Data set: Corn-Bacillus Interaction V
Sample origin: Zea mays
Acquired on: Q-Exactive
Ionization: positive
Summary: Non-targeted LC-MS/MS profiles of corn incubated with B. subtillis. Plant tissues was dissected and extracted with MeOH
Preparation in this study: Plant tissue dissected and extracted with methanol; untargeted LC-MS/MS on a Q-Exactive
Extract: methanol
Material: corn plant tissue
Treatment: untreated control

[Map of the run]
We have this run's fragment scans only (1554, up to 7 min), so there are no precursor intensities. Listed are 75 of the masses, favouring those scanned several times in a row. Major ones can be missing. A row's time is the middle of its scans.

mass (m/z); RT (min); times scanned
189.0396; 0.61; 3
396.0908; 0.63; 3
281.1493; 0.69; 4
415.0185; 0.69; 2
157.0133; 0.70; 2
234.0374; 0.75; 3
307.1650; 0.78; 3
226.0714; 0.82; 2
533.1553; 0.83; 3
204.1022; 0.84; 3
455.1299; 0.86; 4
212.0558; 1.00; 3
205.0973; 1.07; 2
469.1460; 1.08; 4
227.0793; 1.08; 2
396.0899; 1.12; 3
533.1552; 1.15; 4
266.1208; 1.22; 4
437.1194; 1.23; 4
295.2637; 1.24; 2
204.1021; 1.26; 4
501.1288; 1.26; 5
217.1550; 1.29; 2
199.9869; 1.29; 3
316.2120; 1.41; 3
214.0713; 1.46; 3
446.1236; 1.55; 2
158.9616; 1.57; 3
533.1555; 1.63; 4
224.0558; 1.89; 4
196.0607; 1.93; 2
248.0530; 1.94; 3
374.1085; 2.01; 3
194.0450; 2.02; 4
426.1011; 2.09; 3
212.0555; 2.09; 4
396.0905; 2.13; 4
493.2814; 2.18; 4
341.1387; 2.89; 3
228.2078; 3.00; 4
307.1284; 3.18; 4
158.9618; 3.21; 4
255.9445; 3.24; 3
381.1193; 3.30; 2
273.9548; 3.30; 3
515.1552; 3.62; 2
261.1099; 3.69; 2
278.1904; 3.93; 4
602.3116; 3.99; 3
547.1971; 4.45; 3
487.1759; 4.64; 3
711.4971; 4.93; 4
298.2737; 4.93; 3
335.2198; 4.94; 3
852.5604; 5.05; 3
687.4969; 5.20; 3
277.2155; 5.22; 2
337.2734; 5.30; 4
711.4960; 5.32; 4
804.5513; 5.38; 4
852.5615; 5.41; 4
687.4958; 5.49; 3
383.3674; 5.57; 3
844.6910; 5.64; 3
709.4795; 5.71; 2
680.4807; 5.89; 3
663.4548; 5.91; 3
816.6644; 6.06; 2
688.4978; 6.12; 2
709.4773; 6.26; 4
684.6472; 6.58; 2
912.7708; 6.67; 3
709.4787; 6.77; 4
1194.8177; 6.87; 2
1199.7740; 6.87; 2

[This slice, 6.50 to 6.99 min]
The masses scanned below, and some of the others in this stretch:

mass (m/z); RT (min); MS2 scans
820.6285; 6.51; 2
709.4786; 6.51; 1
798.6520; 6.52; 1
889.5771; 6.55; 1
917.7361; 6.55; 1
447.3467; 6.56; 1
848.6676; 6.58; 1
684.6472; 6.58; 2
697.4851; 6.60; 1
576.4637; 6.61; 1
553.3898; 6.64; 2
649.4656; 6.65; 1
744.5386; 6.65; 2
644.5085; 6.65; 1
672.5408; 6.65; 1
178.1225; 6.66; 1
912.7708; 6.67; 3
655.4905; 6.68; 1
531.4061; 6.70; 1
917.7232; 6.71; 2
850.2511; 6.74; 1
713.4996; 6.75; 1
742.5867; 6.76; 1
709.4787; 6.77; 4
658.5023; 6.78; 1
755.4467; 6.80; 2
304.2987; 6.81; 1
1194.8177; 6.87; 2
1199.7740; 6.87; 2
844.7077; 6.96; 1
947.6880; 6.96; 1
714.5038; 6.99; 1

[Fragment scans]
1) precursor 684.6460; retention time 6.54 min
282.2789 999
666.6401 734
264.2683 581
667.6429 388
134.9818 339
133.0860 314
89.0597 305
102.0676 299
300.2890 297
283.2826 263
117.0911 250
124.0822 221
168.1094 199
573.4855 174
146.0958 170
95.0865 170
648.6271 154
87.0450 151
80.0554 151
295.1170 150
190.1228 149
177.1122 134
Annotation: Likely formula C42H85NO5 ([M+H]+, ion C42H86NO5+).
Annotated peaks:
666.6401 C42H84NO4+
648.6271 C42H82NO3+
300.2890 C18H38NO2+
282.2789 C18H36NO+
264.2683 C18H34N+
190.1228 C12H16NO+
146.0958 C10H12N+
117.0911 C6H13O2+
95.0865 C7H11+
87.0450 C4H7O2+

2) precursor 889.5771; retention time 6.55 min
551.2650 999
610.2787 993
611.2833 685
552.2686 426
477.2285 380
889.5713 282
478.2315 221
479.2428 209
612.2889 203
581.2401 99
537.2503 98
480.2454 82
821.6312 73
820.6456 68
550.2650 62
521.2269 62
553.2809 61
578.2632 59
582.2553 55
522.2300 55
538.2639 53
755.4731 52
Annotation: Tentative composition C55H75N4O6+. The selected precursor is its M+2 isotope peak.

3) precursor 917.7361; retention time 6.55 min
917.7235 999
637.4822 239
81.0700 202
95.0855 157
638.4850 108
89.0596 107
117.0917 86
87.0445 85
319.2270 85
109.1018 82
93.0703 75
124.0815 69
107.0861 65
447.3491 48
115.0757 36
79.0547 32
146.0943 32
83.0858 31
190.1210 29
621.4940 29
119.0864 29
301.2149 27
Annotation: Fragments with one fitting formula: 119.0864 C9H11+, 117.0917 C6H13O2+, 115.0757 C6H11O2+, 109.1018 C8H13+, 107.0861 C8H11+, 95.0855 C7H11+, 93.0703 C7H9+, 89.0596 C4H9O2+, 87.0445 C4H7O2+, 83.0858 C6H11+, 81.0700 C6H9+, 79.0547 C6H7+. Often a marker: 89.0596 (polyethylene glycol unit); isomers are possible.

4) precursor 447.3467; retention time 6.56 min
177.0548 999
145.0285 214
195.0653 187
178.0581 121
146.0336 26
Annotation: [M+H]+ of C28H46O4; a weak lead is octadecyl (E)-3-(4-hydroxy-3-methoxyphenyl)prop-2-enoate, CCCCCCCCCCCCCCCCCCOC(=O)C=Cc1ccc(O)c(OC)c1 or something close to it.
Annotated peaks:
195.0653 C10H11O4+
177.0548 C10H9O3+
145.0285 C9H5O2+

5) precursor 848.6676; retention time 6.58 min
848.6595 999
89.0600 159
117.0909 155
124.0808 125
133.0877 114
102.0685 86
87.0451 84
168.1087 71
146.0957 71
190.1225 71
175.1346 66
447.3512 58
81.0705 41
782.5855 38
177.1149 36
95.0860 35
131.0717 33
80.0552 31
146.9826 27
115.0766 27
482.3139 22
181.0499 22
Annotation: Fragments with one fitting formula: 146.0957 C10H12N+, 95.0860 C7H11+, 89.0600 C4H9O2+, 87.0451 C4H7O2+, 81.0705 C6H9+. Often a marker: 89.0600 (polyethylene glycol unit); isomers are possible.

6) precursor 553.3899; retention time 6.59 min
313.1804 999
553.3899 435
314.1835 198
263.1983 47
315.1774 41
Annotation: Likely formula C30H58O5S ([M+Na]+, ion C30H58NaO5S+).
Possible structures for C30H58O5S [M+Na]+ (probability):
Didodecyl 3,3'-sulphinylbispropionate, CCCCCCCCCCCCOC(=O)CC[S+]([O-])CCC(=O)OCCCCCCCCCCCC, p=37%
something else, p=63%
Annotated peaks:
553.3899 C30H58NaO5S+ precursor
313.1804 C15H30NaO3S+
263.1983 C15H28NaO2+

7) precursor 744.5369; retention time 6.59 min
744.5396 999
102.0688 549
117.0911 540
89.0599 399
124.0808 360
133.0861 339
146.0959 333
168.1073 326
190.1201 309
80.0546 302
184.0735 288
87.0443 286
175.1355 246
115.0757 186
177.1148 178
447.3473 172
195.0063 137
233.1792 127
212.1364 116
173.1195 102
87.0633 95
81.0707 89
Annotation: Fragments with one fitting formula: 146.0959 C10H12N+, 115.0757 C6H11O2+, 89.0599 C4H9O2+, 87.0443 C4H7O2+, 81.0707 C6H9+. Often a marker: 89.0599 (polyethylene glycol unit); isomers are possible.

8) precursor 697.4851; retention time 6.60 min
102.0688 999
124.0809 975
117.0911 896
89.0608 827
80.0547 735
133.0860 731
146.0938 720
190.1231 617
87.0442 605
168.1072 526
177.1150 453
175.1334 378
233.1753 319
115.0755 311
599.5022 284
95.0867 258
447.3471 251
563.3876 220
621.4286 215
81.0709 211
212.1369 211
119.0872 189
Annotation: Fragments with one fitting formula: 89.0608 C4H9O2+, 87.0442 C4H7O2+, 81.0709 C6H9+. Often a marker: 89.0608 (polyethylene glycol unit); isomers are possible.

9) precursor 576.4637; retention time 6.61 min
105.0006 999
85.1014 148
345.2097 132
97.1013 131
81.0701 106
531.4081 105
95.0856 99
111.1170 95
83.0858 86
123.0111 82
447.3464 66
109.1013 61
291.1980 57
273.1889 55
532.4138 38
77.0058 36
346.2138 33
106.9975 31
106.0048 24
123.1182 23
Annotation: Likely formula C32H62O5S ([M+NH4]+, ion C32H66NO5S+).
Possible structures for C32H62O5S [M+NH4]+ (probability):
CCCCCCCCCCCCCCOC(=O)CCS(=O)CCC(=O)OCCCCCCCCCCCC (in silico), p=19%
something else, p=81%
Annotated peaks:
531.4081 C30H59O5S+
291.1980 C15H31O3S+
273.1889 C15H29O2S+
123.0111 C3H7O3S+
111.1170 C8H15+
109.1013 C8H13+
105.0006 C3H5O2S+
97.1013 C7H13+
95.0856 C7H11+
85.1014 C6H13+
83.0858 C6H11+
81.0701 C6H9+

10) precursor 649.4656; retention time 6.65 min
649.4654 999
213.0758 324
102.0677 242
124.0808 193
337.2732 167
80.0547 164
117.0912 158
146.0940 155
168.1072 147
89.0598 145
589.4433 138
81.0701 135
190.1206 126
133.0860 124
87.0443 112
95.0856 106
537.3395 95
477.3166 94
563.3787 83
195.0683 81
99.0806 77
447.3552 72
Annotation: Likely formula C36H66O8 ([M+Na]+, ion C36H66NaO8+). This scan alone may not settle the call.
Annotated peaks:
649.4654 C36H66NaO8+ precursor
589.4433 C34H62NaO6+
537.3395 C28H50NaO8+
477.3166 C26H46NaO6+
213.0758 C10H13O5+
117.0912 C6H13O2+
99.0806 C6H11O+
95.0856 C7H11+
87.0443 C4H7O2+
81.0701 C6H9+

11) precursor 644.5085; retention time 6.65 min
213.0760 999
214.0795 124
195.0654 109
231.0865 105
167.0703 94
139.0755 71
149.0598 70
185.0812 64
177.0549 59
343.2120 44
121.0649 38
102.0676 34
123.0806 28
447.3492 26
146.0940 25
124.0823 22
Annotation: Appears at about the same time as scan 10, and the two masses fit one molecule, C36H66O8, as [M+Na]+ there and [M+NH4]+ here. So this ion is probably C36H70NO8+.
Annotated peaks:
343.2120 C18H31O6+
231.0865 C10H15O6+
213.0760 C10H13O5+
195.0654 C10H11O4+
185.0812 C9H13O4+
177.0549 C10H9O3+
167.0703 C9H11O3+
149.0598 C9H9O2+
139.0755 C8H11O2+

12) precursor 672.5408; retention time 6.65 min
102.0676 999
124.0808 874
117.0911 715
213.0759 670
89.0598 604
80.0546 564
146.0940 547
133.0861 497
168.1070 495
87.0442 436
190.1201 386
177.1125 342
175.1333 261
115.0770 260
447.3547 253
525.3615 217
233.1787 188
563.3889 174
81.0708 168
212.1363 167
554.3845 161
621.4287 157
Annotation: Tentative composition C38H74NO8+. The call may need more than this one scan.
Annotated peaks:
233.1787 C15H23NO+•
213.0759 C10H13O5+
175.1333 C9H19O3+
117.0911 C6H13O2+
87.0442 C4H7O2+
81.0708 C6H9+

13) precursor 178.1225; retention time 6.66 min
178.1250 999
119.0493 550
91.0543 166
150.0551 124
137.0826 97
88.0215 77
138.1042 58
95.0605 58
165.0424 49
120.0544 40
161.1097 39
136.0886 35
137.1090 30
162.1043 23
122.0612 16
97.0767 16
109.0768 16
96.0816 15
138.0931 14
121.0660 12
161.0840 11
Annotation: Candidate ion formulas, none certain: C11H16NO+, score 0.26. Precursor loses C3H9N to 119.0493. Fragments with one fitting formula: 91.0543 C7H7+. Often a marker: 91.0543 (benzyl or tropylium); isomers are possible.

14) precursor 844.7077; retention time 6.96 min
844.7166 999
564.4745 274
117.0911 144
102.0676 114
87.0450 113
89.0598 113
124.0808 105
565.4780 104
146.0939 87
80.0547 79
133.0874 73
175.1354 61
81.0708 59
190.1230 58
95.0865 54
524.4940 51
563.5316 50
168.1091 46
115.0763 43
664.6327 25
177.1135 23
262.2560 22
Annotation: Fragments with one fitting formula: 115.0763 C6H11O2+, 95.0865 C7H11+, 89.0598 C4H9O2+, 87.0450 C4H7O2+, 81.0708 C6H9+. Often a marker: 89.0598 (polyethylene glycol unit); isomers are possible.

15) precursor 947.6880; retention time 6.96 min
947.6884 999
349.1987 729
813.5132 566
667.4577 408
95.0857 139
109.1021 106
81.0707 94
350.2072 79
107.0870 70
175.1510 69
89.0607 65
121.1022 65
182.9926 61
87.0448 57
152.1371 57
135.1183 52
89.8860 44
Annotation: Fragments with one fitting formula: 121.1022 C9H13+, 109.1021 C8H13+, 95.0857 C7H11+, 89.0607 C4H9O2+, 87.0448 C4H7O2+, 81.0707 C6H9+.

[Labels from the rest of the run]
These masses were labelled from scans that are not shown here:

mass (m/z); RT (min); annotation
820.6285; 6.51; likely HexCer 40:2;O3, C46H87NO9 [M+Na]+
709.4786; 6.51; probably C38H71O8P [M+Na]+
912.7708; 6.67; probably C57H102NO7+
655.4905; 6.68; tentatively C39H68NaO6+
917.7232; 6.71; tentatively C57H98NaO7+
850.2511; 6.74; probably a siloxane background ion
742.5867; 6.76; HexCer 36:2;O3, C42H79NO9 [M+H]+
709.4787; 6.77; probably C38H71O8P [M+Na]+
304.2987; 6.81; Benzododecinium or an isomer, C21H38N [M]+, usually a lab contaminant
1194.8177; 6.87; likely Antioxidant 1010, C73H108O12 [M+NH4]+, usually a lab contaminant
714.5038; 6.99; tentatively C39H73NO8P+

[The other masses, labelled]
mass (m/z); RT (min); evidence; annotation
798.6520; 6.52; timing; probably [M+H]+ of the molecule that gives 820.6285 (likely HexCer 40:2;O3)
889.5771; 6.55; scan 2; perhaps an isotope peak of C55H75N4O6+
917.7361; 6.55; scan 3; unknown
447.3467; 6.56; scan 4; tentatively octadecyl (E)-3-(4-hydroxy-3-methoxyphenyl)prop-2-enoate or an isomer, C28H46O4 [M+H]+
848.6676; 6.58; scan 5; unknown
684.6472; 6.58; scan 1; probably C42H85NO5 [M+H]+
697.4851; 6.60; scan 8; unknown
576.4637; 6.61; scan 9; probably C32H62O5S [M+NH4]+
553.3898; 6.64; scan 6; probably C30H58O5S [M+Na]+
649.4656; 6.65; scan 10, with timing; probably [M+Na]+ of the molecule that gives 644.5085 (C36H66O8)
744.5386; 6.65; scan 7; unknown
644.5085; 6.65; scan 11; probably C36H66O8 [M+NH4]+
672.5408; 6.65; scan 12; tentatively C38H74NO8+
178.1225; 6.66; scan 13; unknown
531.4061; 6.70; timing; probably [M+H]+ of the molecule that gives 553.3898 (C30H58O5S)
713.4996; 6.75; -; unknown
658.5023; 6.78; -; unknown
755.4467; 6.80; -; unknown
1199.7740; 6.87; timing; probably [M+Na]+ of the molecule that gives 1194.8177 (likely Antioxidant 1010), usually a lab contaminant
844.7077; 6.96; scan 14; unknown
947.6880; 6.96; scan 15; unknown

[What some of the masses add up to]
- At 6.51 min, 2 masses probably come from one molecule, likely HexCer 40:2;O3 (C46H87NO9): 820.6285 [M+Na]+ and 798.6520 [M+H]+.
- At 6.64 min, 2 masses probably come from one molecule, C30H58O5S: 553.3898 [M+Na]+ and 531.4061 [M+H]+.
- At 6.65 min, 2 masses probably come from one molecule, C36H66O8: 644.5085 [M+NH4]+ and 649.4656 [M+Na]+.
- At 6.87 min, 2 masses probably come from one molecule, likely Antioxidant 1010 (C73H108O12), usually a lab contaminant: 1194.8177 [M+NH4]+ and 1199.7740 [M+Na]+.